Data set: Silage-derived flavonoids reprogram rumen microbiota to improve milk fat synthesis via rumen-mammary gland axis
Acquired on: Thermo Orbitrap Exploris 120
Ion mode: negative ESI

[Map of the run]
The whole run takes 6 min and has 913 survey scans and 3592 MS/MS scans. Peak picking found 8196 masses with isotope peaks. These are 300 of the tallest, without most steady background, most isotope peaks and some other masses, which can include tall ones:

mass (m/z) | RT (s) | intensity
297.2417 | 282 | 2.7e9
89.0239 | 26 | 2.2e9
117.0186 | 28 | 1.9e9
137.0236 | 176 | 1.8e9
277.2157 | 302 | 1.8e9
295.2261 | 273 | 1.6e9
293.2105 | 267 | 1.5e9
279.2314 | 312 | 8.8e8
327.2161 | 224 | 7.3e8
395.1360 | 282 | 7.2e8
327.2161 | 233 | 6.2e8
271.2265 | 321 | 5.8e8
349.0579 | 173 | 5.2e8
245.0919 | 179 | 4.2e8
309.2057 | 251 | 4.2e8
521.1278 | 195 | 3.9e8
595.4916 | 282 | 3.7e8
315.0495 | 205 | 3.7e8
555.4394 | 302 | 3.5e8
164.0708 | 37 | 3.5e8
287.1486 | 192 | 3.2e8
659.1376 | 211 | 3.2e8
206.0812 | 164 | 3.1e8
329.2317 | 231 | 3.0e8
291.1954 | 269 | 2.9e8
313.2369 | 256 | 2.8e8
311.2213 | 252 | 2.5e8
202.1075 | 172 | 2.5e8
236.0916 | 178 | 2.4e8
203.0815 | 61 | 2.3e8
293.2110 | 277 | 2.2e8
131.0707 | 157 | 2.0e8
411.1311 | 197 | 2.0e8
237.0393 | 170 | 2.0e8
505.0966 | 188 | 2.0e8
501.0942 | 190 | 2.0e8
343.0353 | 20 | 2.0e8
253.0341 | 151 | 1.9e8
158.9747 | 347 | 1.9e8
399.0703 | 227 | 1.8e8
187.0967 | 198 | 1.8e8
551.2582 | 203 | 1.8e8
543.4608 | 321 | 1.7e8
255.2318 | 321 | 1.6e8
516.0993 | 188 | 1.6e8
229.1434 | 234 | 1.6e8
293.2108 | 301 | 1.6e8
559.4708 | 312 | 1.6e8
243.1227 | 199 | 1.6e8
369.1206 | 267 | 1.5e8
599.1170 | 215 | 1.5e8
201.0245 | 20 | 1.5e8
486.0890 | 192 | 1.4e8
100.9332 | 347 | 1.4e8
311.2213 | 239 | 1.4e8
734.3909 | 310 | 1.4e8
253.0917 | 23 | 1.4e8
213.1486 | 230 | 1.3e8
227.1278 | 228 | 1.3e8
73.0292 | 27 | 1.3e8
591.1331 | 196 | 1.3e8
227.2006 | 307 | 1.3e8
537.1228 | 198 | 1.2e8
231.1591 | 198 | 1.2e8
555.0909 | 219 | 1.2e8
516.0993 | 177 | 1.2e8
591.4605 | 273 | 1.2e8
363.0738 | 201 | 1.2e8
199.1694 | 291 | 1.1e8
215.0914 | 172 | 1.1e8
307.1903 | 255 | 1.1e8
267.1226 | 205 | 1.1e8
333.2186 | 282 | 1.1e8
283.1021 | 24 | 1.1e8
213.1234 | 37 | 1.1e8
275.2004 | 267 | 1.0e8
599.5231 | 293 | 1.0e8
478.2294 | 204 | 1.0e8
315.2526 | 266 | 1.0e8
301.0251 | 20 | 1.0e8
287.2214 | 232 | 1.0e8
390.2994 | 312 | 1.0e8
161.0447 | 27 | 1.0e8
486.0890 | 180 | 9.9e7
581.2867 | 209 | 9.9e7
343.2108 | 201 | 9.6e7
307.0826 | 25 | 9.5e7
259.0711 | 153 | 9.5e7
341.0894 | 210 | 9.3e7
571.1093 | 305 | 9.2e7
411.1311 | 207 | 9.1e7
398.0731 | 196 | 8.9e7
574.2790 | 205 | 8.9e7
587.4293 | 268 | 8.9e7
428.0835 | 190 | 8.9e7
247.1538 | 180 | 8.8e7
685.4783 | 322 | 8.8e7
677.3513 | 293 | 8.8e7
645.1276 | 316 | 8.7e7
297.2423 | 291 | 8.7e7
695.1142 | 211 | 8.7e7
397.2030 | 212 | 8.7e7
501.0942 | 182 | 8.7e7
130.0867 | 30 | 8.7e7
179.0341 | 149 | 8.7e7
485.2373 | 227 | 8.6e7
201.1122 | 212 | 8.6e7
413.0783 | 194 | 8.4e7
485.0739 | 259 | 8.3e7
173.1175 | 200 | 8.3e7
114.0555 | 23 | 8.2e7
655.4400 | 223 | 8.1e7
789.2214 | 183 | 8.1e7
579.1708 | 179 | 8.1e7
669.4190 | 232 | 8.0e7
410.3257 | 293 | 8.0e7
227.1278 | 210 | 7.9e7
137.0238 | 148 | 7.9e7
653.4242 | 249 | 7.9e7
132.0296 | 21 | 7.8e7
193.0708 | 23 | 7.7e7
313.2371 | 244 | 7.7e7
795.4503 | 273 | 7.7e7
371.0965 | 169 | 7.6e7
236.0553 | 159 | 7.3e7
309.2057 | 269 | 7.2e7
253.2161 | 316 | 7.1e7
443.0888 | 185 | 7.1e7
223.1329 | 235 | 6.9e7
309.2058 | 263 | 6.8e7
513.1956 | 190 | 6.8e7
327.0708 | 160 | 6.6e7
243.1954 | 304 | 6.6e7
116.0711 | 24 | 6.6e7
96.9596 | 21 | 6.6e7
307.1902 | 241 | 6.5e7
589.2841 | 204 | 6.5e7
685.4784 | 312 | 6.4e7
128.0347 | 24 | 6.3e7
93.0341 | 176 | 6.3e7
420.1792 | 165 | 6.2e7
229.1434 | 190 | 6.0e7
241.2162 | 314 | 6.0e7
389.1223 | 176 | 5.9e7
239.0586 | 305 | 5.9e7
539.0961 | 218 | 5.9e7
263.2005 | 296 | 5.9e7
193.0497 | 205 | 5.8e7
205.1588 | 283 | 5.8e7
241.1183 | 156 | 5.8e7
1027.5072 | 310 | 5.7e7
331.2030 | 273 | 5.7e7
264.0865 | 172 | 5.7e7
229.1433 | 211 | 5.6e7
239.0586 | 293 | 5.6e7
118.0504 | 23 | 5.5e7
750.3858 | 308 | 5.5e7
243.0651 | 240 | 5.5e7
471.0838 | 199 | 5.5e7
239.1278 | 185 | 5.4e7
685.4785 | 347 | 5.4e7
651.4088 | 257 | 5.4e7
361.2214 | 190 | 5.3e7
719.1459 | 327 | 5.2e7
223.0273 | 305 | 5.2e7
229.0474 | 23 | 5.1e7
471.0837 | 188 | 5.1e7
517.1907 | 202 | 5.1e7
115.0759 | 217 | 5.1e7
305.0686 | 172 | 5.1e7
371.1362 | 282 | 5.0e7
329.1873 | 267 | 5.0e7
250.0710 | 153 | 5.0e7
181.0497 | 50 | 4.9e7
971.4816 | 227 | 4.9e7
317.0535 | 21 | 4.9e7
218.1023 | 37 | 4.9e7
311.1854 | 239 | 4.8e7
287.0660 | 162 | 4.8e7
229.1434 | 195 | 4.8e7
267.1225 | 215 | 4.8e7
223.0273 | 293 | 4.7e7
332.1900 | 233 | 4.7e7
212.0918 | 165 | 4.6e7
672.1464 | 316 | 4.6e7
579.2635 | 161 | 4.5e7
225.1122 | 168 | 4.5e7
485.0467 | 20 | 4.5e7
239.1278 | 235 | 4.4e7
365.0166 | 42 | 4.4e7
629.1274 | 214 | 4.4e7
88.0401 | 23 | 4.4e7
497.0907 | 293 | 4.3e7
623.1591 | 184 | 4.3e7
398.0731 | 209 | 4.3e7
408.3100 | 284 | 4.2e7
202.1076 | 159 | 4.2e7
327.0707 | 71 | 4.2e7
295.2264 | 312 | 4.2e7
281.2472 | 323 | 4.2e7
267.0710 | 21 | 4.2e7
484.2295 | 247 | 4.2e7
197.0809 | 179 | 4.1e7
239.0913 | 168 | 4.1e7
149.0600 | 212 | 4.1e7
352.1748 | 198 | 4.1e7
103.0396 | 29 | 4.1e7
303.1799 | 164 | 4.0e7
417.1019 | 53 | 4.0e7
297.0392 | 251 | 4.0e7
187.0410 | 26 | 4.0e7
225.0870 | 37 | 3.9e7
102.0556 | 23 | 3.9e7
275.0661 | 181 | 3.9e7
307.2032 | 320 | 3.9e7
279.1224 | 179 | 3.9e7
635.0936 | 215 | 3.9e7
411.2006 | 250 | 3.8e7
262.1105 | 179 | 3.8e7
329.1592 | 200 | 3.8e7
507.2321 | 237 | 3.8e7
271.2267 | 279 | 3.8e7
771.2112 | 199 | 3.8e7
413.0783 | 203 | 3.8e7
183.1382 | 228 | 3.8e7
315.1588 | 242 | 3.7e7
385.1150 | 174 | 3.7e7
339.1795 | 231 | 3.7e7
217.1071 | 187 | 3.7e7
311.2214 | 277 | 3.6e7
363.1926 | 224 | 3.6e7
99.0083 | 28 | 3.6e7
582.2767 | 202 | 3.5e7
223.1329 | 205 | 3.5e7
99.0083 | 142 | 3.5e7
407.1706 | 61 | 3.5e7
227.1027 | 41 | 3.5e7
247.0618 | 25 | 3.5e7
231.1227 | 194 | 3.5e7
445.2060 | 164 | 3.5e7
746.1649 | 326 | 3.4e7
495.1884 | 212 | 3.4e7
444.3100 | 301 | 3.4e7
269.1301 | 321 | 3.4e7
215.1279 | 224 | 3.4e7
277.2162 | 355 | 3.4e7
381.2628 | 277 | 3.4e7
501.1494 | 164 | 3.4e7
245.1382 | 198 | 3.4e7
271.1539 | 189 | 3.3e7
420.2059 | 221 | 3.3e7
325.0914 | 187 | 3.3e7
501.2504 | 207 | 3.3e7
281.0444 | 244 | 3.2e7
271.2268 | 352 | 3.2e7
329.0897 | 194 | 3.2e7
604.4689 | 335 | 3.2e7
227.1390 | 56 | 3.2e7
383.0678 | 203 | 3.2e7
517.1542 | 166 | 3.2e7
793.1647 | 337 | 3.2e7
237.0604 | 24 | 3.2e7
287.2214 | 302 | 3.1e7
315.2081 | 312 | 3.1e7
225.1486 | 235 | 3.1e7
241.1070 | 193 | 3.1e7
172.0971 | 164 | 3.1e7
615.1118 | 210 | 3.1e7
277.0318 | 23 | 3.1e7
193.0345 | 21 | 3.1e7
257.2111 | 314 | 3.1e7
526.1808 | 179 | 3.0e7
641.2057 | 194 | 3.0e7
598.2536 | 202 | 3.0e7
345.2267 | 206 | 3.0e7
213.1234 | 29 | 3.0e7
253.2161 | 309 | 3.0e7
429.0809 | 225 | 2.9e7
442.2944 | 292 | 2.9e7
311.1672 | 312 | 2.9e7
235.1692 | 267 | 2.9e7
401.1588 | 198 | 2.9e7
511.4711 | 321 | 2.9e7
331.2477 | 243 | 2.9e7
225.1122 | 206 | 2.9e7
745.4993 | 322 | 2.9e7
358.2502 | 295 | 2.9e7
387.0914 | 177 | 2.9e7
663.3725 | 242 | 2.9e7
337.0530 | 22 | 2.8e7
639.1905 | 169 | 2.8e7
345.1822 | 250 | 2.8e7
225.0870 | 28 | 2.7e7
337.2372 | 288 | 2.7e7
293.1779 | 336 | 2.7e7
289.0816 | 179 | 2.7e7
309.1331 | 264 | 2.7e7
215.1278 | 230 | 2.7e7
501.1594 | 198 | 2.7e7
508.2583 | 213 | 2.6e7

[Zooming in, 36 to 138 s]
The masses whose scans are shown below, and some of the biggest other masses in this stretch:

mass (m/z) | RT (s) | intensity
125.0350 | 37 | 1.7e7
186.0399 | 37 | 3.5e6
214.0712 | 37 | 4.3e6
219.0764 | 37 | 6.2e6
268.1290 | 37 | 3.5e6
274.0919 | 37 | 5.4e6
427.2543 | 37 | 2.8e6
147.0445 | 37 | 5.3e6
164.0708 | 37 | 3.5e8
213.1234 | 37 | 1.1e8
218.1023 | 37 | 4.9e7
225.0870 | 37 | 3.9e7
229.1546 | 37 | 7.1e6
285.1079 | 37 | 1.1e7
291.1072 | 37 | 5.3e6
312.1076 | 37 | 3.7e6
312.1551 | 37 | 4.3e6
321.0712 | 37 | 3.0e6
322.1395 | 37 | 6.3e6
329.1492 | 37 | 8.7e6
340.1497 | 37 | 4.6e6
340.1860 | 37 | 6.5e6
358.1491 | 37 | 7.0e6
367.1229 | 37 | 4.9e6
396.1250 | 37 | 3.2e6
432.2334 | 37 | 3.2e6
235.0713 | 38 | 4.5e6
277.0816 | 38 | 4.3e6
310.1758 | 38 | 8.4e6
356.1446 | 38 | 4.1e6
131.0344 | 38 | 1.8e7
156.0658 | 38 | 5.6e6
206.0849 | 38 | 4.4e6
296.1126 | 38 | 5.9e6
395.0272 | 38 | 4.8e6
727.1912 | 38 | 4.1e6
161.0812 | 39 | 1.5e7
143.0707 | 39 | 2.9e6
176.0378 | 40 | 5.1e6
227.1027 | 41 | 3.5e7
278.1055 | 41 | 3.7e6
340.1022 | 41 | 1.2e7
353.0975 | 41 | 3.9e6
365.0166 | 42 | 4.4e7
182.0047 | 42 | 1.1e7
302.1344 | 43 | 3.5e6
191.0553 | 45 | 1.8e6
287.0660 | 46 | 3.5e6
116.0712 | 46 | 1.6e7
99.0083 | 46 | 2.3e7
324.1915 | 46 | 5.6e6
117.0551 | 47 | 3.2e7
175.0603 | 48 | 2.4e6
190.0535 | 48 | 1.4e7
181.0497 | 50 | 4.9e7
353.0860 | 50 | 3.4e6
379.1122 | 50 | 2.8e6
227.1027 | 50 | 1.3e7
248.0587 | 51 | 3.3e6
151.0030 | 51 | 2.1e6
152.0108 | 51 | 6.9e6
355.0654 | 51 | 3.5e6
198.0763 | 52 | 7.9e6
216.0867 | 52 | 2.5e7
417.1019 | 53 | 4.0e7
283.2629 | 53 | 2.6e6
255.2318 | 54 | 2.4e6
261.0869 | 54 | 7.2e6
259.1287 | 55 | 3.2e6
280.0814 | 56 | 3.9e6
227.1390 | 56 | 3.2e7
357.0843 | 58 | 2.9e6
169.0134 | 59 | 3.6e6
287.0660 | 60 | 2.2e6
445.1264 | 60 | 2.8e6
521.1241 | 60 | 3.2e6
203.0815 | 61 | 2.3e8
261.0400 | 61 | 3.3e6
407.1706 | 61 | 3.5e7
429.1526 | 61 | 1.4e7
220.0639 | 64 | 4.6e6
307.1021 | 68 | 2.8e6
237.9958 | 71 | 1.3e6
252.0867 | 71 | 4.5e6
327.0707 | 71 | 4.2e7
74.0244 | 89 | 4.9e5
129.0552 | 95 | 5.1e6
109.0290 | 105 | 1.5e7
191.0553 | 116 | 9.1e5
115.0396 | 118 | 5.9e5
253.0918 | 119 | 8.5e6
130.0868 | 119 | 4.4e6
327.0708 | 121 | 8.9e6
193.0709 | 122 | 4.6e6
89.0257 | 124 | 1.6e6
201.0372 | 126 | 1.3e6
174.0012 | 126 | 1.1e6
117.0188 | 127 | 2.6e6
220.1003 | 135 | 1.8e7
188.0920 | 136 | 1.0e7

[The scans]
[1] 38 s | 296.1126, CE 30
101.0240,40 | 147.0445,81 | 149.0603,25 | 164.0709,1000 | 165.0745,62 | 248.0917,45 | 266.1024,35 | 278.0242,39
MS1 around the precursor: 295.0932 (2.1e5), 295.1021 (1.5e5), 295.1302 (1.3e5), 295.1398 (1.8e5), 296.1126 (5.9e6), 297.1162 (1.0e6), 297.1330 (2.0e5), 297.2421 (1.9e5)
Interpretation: C14H18NO6-; most likely C14H19NO6 as [M-H]-. No structure assigned. Likely class: Carboxylic acids and derivatives.
Ranked candidates for C14H19NO6 [M-H]-: O=C(O)C(Cc1ccccc1)NC1OC(CO)C(O)C1O (0.25); O=C(O)C(Cc1ccccc1)NCC(=O)C(O)C(O)CO (0.15); O=C(O)C(Cc1ccccc1)NCC1(O)OCC(O)C1O (0.09); O=C(O)C(Cc1ccccc1)NC1OCC(O)C(O)C1O (in silico) (0.04); something else (0.47)

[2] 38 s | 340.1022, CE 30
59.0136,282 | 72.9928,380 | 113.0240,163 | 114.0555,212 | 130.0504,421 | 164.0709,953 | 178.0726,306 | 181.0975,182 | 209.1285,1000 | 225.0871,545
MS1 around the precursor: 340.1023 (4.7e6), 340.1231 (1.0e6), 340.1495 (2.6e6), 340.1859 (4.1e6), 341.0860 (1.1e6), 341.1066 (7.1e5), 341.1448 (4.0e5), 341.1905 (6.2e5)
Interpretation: C15H18NO8-; most likely C15H19NO8 as [M-H]-. No structure assigned. The spectrum may be mixed.
Ranked candidates for C15H19NO8 [M-H]-: O=C(O)C(Cc1ccccc1)NCC(=O)C(O)C(O)C(O)C(=O)O (0.10); something else (0.90)

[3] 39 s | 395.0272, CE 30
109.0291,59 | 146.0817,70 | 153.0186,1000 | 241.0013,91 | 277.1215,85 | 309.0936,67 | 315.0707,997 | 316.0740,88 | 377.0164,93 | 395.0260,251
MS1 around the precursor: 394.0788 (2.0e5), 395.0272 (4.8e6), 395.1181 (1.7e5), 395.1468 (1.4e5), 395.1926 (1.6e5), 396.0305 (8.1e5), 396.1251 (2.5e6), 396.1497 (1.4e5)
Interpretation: C13H15O12S-; most likely C13H16O12S as [M-H]-. No structure assigned.

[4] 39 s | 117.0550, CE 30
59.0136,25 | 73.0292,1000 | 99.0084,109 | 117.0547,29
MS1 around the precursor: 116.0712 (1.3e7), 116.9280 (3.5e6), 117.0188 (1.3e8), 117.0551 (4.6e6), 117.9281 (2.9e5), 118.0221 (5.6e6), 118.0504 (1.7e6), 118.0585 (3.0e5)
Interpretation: The ion is C5H9O3-.

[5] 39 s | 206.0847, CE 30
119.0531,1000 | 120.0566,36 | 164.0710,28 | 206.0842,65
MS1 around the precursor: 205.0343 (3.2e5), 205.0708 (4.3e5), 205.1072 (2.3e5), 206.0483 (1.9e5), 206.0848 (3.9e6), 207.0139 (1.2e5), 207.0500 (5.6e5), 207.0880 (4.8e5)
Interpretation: C8H16NO3S-; most likely C8H17NO3S as [M-H]-. No structure assigned. Likely class: Carboxylic acids and derivatives.
Ranked candidates for C8H17NO3S [M-H]-: 2-amino-3-(5-hydroxypentylsulfanyl)propanoic acid, NC(CSCCCCCO)C(=O)O (0.06); Felinine, CC(C)(CCO)SCC(N)C(=O)O (0.05); something else (0.89)

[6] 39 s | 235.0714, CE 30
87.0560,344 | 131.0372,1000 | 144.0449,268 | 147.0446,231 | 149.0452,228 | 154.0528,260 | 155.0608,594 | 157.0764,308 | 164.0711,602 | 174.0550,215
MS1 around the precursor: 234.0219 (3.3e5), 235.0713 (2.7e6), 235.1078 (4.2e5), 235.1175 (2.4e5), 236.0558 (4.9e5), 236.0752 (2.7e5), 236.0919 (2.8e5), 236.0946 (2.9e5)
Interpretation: C11H11N2O4-; most likely C11H12N2O4 as [M-H]-. No structure assigned.

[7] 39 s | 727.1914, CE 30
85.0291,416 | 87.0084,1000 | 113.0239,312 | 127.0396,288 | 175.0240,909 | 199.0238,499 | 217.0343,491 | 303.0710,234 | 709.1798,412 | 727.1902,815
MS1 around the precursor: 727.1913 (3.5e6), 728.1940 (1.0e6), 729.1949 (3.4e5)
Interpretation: C28H39O22-; most likely C28H40O22 as [M-H]-. No structure assigned.

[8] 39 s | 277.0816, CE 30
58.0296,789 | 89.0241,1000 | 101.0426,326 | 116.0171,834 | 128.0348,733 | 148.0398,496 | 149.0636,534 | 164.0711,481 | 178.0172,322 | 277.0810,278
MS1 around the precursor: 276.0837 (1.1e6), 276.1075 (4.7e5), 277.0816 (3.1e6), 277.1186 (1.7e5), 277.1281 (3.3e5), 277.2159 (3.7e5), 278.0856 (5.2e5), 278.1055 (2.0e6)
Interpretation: C13H13N2O5-; most likely C13H14N2O5 as [M-H]-. No structure assigned. This scan alone may not settle the call.

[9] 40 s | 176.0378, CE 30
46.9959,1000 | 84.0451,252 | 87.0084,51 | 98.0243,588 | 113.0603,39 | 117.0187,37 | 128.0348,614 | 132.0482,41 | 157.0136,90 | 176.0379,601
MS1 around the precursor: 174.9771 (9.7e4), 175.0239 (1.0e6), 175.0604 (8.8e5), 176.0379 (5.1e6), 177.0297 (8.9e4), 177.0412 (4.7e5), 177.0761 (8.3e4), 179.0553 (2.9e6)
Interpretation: Losses: CH4S (methanethiol) to 128.0348. [M-H]- of N-formyl-l-methionine (C6H11NO3S); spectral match. CSCCC(NC=O)C(=O)O

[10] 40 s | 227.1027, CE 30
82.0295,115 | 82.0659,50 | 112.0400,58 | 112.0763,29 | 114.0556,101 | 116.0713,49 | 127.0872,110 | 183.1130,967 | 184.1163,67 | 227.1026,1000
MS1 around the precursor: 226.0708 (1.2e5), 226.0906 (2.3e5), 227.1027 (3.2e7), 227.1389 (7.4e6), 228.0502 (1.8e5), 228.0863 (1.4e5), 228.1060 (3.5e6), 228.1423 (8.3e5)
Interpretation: Assigned product ions: 183.1130 C9H15N2O2-, 127.0872 C6H11N2O-, 82.0295 C4H4NO-. The ion is C10H15N2O4-. Likely class: Carboxylic acids and derivatives.

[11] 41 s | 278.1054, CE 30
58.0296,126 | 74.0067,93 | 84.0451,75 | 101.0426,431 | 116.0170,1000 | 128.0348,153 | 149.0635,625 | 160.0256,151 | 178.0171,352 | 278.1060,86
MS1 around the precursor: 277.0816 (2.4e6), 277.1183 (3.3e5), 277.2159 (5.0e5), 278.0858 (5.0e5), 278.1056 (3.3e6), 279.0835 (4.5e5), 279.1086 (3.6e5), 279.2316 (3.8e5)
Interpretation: Fragment formulas: 178.0171 C5H8NO4S-, 149.0635 C6H13O2S-, 128.0348 C5H6NO3-, 116.0170 C4H6NOS-, 101.0426 C5H9S-, 58.0296 C2H4NO-. C11H20NO5S-; most likely C11H21NO5S as [M-H]-. No structure assigned. Likely class: Carboxylic acids and derivatives.

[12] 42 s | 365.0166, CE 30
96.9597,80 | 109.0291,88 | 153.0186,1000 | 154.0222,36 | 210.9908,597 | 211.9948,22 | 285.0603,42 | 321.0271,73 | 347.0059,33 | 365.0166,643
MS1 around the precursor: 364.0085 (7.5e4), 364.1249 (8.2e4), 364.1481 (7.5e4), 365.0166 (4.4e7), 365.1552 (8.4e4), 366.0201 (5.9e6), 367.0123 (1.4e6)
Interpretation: The ion is C12H13O11S-.

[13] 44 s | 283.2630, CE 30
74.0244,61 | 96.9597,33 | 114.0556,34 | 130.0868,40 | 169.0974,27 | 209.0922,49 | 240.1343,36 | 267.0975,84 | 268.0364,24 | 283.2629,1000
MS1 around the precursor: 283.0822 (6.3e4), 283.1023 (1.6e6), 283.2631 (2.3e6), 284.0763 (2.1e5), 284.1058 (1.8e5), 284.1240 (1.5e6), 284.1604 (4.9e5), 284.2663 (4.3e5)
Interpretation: C18H35O2-; most likely C18H36O2 as [M-H]-. No structure assigned.

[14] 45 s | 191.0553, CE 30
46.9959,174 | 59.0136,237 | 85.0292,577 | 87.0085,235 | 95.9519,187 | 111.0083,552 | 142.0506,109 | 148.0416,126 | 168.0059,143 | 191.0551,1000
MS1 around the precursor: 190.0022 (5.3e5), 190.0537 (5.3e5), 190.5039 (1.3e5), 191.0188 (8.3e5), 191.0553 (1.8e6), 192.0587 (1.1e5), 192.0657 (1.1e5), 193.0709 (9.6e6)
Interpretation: Fragment formulas: 111.0083 C5H3O3-, 85.0292 C4H5O2-. The ion is C7H11O6-.

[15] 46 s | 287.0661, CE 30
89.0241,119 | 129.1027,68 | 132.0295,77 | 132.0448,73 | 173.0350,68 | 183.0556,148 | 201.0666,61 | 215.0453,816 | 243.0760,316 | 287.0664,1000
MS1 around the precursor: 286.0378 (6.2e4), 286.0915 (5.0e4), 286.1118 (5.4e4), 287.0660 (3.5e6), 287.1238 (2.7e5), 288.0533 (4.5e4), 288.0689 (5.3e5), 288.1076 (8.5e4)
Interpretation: Fragment formulas: 243.0760 C13H11N2O3-, 215.0453 C11H7N2O3-, 183.0556 C11H7N2O-, 132.0448 C8H6NO-, 132.0295 C4H6NO4-, 89.0241 C3H5O3-. C14H11N2O5-; most likely C14H12N2O5 as [M-H]-. No structure assigned.

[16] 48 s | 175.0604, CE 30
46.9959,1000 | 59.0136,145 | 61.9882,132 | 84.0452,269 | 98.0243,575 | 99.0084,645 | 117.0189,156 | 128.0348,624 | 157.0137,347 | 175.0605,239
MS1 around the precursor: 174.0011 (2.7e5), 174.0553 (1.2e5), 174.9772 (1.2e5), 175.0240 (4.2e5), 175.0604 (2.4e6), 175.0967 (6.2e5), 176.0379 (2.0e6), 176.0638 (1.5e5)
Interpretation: The ion is C7H11O5-. Some main peaks are unassigned, so the spectrum may be mixed.

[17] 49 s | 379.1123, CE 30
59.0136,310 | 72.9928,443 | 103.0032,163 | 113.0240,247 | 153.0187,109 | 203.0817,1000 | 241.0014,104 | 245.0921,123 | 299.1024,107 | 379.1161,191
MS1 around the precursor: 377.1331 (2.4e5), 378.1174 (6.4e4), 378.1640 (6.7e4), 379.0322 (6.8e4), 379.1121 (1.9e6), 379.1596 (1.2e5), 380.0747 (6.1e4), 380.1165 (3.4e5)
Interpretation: Formula candidates: C17H19N2O8- 0.33. Precursor loses C6H8O6 to 203.0817. Low-mass fragments fit 113.0240 C5H5O3-, 103.0032 C3H3O4-, 72.9928 C2HO3-, 59.0136 C2H3O2-. Commonly read as 113.0240 (hexuronic acid or hexose fragment), though other structures fit.

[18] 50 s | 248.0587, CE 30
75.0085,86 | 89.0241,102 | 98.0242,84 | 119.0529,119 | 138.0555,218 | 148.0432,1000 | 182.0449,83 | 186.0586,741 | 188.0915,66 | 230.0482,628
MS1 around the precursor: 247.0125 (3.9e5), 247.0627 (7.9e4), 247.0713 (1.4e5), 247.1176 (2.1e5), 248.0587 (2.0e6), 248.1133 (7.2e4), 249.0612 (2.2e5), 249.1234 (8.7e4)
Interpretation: [M-H]- of C9H15NO5S, probably N-succinyl methionine, CSCCC(NC(=O)CCC(=O)O)C(=O)O. Likely class: Carboxylic acids and derivatives.
Ranked candidates for C9H15NO5S [M-H]-: N-succinyl methionine, CSCCC(NC(=O)CCC(=O)O)C(=O)O (0.72); something else (0.28)

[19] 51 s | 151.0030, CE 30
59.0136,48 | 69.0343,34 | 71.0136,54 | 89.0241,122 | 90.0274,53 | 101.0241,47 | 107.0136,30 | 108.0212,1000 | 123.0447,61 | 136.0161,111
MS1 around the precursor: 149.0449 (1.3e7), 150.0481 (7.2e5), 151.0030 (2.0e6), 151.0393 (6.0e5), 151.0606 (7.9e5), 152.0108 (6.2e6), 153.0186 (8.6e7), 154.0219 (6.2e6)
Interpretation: Ion formula probably C7H3O4-. Some main peaks are unassigned, so the spectrum may be mixed.

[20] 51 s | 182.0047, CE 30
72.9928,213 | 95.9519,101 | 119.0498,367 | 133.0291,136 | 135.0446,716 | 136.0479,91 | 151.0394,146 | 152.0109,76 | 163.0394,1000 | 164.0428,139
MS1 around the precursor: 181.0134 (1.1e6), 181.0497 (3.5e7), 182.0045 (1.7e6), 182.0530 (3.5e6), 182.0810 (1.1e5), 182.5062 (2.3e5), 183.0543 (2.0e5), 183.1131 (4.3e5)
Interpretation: No confident match or formula. The spectrum may be mixed.

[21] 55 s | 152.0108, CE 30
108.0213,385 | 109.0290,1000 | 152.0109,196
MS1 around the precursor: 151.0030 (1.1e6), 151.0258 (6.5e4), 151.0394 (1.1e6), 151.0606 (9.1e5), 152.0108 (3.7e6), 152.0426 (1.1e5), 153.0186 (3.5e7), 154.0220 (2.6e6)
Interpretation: Precursor loses CO2 to 108.0213.

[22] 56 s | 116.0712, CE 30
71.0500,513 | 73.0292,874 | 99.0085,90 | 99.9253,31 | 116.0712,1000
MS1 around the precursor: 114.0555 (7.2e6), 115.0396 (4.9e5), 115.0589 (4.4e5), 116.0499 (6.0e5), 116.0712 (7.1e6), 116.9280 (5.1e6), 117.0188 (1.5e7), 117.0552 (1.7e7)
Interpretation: The ion is C5H10NO2-. This scan alone may not settle the call.

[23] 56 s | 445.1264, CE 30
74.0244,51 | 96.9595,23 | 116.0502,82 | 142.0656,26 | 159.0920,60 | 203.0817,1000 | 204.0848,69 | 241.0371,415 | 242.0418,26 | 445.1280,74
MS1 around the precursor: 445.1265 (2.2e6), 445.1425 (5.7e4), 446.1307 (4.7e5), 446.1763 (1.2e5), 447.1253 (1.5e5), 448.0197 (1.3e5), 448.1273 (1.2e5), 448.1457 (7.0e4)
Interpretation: Formula candidates: C18H25N2O9S- 0.89. The first would be C18H26N2O9S as [M-H]-. Low-mass fragments fit 159.0920 C10H11N2-, 116.0502 C8H6N-, 74.0244 C2H4NO2-.

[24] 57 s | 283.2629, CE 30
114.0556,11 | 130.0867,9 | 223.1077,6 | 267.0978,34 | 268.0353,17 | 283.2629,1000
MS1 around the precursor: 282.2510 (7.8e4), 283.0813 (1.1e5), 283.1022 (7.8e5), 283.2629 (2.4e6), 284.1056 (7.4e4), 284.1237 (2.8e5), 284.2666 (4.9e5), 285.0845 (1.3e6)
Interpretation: Ion formula probably C18H35O2-.

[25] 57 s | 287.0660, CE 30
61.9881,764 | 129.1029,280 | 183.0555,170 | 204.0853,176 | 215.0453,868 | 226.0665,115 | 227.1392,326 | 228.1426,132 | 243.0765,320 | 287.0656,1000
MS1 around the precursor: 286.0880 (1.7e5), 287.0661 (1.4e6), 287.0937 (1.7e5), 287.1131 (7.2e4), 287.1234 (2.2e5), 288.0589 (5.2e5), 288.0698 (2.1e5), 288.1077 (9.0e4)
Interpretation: Ion formula probably C14H11N2O5-.

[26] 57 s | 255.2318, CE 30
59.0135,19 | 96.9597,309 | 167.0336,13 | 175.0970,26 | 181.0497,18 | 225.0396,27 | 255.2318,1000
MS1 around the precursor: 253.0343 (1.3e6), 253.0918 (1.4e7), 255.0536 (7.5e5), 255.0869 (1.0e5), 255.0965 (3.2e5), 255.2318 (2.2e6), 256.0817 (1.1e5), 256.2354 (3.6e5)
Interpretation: The ion is C16H31O2-.

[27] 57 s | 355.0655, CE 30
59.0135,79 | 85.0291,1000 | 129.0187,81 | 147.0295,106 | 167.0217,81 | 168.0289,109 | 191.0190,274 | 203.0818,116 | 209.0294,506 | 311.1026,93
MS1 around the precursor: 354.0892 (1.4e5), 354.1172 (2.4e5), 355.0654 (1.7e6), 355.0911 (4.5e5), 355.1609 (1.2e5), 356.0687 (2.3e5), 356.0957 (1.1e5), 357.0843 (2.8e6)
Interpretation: Fragment formulas: 209.0294 C6H9O8-, 191.0190 C6H7O7-, 147.0295 C5H7O5-, 85.0291 C4H5O2-. [M-H]- of C15H16O10; best candidate, uncertain: Coumaroyl + C6H9O8, O=C(C=Cc1ccc(O)cc1)OC(C(=O)O)C(O)C(O)C(O)C(=O)O. Likely class: Organooxygen compounds.
Ranked candidates for C15H16O10 [M-H]-: Coumaroyl + C6H9O8, O=C(C=Cc1ccc(O)cc1)OC(C(=O)O)C(O)C(O)C(O)C(=O)O (0.67); something else (0.33)

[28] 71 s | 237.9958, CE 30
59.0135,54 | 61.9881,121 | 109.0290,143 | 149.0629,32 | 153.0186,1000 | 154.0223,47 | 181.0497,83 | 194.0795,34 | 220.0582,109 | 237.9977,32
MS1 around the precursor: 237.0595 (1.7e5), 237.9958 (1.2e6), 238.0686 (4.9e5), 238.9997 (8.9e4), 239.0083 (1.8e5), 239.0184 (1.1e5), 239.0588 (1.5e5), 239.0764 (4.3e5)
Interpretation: Low-mass fragments fit 59.0135 C2H3O2-.

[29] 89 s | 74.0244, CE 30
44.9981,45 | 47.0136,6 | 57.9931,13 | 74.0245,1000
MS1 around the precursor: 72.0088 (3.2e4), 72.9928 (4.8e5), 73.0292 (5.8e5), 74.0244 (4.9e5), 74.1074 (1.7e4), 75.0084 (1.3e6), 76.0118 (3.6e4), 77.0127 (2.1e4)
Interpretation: Tentatively Acetohydroxamic acid, CC(=O)NO or a related isomer (C2H5NO2, [M-H]-). Likely class: Carboxylic acids and derivatives.
Ranked candidates for C2H5NO2 [M-H]-: Acetohydroxamic acid, CC(=O)NO (0.27); Glycine, NCC(=O)O (0.10); 1-(hydroxyamino)ethenol, C=C(O)NO (0.08); something else (0.55)

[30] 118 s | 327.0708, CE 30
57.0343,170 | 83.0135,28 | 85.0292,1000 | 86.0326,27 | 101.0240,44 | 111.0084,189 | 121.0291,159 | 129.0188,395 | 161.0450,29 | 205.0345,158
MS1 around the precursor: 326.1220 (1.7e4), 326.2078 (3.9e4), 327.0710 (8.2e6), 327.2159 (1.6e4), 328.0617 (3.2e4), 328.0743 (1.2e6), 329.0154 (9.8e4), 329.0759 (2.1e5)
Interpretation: Peaks explained: 129.0188 C5H5O4-, 111.0084 C5H3O3-, 85.0292 C4H5O2-, 57.0343 C3H5O-. C14H15O9-; most likely C14H16O9 as [M-H]-. No structure assigned.

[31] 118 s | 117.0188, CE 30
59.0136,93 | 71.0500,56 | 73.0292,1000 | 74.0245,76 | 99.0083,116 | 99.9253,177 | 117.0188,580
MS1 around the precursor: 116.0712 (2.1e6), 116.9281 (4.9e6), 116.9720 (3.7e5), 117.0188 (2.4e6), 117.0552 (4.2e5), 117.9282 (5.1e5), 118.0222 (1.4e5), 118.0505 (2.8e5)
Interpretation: The ion is C4H5O4-.

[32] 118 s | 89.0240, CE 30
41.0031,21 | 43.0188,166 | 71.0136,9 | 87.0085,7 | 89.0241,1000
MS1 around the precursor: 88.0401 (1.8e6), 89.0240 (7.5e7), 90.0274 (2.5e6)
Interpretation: The ion is C3H5O3-.

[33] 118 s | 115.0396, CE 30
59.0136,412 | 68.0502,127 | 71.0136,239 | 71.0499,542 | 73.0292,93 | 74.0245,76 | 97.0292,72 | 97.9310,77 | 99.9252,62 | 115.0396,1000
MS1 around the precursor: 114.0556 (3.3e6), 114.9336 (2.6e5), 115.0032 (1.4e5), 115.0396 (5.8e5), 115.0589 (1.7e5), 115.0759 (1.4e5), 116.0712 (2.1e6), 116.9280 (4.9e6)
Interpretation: C5H7O3-; most likely C5H8O3 as [M-H]-. No structure assigned.
Ranked candidates for C5H8O3 [M-H]-: 5-oxopentanoate, O=CCCCC(=O)O (0.23); something else (0.77)

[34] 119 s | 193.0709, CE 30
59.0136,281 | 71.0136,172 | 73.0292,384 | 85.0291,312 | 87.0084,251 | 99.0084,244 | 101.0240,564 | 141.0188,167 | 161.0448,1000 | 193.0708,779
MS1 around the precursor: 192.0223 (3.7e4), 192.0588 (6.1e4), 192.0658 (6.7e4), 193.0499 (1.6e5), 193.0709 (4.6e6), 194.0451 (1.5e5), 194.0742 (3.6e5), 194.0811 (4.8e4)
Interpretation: Level 3: C7H14O6 | [M-H]- | Quebrachitol or isomer | COC1C(O)C(O)C(O)C(O)C1O. (Organic oxygen compounds > Organooxygen compounds)

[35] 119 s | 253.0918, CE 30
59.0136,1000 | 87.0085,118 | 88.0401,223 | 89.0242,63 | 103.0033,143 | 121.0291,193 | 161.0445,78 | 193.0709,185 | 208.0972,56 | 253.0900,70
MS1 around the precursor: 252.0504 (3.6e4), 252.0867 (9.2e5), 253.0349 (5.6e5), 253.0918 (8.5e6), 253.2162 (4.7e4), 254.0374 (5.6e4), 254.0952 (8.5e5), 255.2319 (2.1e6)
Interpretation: The ion is C9H17O8-.

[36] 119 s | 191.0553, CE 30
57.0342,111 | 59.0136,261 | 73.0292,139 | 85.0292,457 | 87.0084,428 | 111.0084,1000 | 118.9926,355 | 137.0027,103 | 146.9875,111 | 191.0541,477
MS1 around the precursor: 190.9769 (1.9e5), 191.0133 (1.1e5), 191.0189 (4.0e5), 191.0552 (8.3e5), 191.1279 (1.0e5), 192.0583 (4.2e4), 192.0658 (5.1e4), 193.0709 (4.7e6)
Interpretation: The ion is C7H11O6-.

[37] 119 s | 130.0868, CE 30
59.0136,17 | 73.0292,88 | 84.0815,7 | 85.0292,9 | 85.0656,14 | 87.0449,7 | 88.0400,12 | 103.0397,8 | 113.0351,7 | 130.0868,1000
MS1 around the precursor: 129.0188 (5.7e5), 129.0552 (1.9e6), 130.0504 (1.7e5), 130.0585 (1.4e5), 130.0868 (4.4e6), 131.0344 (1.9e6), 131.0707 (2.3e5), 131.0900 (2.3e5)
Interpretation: The ion is C6H12NO2-. Likely class: Carboxylic acids and derivatives.

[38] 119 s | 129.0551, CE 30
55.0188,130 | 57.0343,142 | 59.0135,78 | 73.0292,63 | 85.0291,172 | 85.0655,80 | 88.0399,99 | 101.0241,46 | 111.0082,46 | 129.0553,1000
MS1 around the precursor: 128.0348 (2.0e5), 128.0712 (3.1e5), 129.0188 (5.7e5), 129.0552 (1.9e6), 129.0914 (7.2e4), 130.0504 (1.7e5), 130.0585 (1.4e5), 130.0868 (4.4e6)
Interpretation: Fragments: 85.0655 C5H9O-, 85.0291 C4H5O2-, 57.0343 C3H5O-, 55.0188 C3H3O-. The ion is C6H9O3-.

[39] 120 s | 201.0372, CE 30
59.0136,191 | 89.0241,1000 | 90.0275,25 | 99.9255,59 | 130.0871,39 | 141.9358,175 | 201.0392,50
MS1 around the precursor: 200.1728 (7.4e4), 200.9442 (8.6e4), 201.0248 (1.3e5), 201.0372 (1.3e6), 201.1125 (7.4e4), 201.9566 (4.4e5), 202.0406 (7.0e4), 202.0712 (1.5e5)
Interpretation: C6H10NaO6-; most likely C6H12O6 as [M+Na-2H]-. No structure assigned. This ion alone may not settle the call.

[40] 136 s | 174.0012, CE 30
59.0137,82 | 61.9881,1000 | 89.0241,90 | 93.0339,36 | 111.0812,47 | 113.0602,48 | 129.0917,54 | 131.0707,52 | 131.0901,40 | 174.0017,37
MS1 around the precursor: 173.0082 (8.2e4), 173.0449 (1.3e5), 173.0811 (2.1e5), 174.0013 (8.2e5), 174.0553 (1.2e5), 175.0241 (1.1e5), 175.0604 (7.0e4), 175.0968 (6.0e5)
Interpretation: No annotation.

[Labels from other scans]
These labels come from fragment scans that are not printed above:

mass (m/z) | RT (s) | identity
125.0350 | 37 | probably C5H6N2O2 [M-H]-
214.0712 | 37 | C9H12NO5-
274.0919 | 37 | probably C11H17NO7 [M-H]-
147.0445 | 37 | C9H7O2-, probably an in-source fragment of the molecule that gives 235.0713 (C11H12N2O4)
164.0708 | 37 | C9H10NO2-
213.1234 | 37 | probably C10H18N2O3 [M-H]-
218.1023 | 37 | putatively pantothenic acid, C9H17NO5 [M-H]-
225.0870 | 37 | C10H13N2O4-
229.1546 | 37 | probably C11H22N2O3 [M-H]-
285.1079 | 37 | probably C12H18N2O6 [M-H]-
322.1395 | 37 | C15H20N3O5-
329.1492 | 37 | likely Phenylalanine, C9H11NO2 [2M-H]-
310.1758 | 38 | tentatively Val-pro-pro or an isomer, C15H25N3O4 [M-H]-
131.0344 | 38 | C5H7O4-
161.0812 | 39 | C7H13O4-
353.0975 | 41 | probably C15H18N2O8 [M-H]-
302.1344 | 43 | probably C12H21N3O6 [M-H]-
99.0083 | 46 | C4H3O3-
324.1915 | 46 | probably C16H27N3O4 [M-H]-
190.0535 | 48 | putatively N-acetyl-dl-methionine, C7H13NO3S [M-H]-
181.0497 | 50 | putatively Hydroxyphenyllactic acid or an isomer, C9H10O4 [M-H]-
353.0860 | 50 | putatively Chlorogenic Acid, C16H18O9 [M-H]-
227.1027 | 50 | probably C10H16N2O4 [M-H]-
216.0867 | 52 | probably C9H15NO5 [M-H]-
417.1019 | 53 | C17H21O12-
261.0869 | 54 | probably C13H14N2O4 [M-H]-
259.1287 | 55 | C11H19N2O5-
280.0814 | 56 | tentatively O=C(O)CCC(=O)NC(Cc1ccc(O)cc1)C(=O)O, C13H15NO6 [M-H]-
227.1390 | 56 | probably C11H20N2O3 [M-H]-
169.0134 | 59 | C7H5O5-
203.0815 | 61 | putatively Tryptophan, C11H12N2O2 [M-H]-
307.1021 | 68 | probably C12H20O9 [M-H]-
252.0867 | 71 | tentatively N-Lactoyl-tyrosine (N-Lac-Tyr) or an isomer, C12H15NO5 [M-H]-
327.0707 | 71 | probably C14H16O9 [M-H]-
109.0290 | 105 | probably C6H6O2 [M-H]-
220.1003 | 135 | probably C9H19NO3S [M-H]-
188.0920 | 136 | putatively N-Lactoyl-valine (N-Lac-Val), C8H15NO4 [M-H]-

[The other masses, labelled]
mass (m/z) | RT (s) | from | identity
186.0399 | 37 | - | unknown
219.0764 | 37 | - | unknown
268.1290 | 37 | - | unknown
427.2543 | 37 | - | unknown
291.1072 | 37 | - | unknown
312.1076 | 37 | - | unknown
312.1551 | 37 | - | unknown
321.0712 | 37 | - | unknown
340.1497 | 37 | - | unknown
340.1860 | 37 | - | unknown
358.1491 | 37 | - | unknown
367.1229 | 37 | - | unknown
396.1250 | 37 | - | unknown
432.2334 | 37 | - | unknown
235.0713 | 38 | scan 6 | probably C11H12N2O4 [M-H]-
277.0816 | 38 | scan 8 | probably C13H14N2O5 [M-H]-
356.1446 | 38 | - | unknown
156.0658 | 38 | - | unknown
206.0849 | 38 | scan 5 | probably C8H17NO3S [M-H]-
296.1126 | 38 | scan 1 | probably C14H19NO6 [M-H]-
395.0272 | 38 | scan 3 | probably C13H16O12S [M-H]-
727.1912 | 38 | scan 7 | probably C28H40O22 [M-H]-
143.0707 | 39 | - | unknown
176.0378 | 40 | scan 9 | putatively N-formyl-l-methionine, C6H11NO3S [M-H]-
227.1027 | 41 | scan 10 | C10H15N2O4-
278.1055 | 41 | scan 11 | probably C11H21NO5S [M-H]-
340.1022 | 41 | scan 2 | probably C15H19NO8 [M-H]- (the spectrum may be mixed)
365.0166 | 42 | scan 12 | C12H13O11S-
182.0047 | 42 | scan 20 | unknown
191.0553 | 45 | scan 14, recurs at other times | C7H11O6- (perhaps background, or a peak's tail)
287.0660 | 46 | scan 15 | probably C14H12N2O5 [M-H]-
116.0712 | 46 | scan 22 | probably C5H10NO2-
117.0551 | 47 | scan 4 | C5H9O3-
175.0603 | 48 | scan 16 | probably C7H11O5- (the spectrum may be mixed)
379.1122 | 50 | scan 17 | unknown
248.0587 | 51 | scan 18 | likely N-succinyl methionine, C9H15NO5S [M-H]-
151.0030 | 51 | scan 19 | tentatively C7H3O4- (the spectrum may be mixed)
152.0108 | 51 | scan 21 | unknown
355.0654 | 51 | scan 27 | tentatively Coumaroyl + C6H9O8, C15H16O10 [M-H]-
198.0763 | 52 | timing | probably [M-H-H2O]- of the molecule that gives 216.0867 (C9H15NO5)
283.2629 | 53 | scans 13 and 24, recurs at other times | probably C18H36O2 [M-H]- (perhaps background, or a peak's tail)
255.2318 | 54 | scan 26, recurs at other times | probably C16H31O2- (perhaps background, or a peak's tail)
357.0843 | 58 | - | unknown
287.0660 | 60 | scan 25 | tentatively C14H11N2O5-
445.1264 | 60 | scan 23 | unknown
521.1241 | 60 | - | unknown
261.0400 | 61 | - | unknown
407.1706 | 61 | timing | probably [2M-H]- of the molecule that gives 203.0815 (putatively Tryptophan)
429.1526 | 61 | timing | probably [2M+Na-2H]- of the molecule that gives 203.0815 (putatively Tryptophan)
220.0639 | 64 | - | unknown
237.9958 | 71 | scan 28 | unknown
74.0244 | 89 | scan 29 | tentatively Acetohydroxamic acid or an isomer, C2H5NO2 [M-H]-
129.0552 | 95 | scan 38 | C6H9O3-
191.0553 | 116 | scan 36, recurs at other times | C7H11O6- (perhaps background, or a peak's tail)
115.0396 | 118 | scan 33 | probably C5H8O3 [M-H]-
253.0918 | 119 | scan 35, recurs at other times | C9H17O8- (perhaps background, or a peak's tail)
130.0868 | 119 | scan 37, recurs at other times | C6H12NO2- (perhaps background, or a peak's tail)
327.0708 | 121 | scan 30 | probably C14H16O9 [M-H]-
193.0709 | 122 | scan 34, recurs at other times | tentatively Quebrachitol or an isomer, C7H14O6 [M-H]- (perhaps background, or a peak's tail)
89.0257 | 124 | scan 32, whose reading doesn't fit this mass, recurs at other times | unknown (perhaps background, or a peak's tail)
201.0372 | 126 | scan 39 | probably C6H12O6 [M+Na-2H]-
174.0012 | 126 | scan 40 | unknown
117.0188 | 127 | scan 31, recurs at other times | C4H5O4- (perhaps background, or a peak's tail)

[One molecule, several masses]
- At 38 s, 2 masses probably come from one molecule, C11H12N2O4: 235.0713 [M-H]- and 147.0445 fragment.
- At 52 s, 2 masses probably come from one molecule, C9H15NO5: 216.0867 [M-H]- and 198.0763 [M-H-H2O]-.
- At 61 s, 3 masses probably come from one molecule, putatively Tryptophan (C11H12N2O2): 203.0815 [M-H]-, 407.1706 [2M-H]- and 429.1526 [2M+Na-2H]-.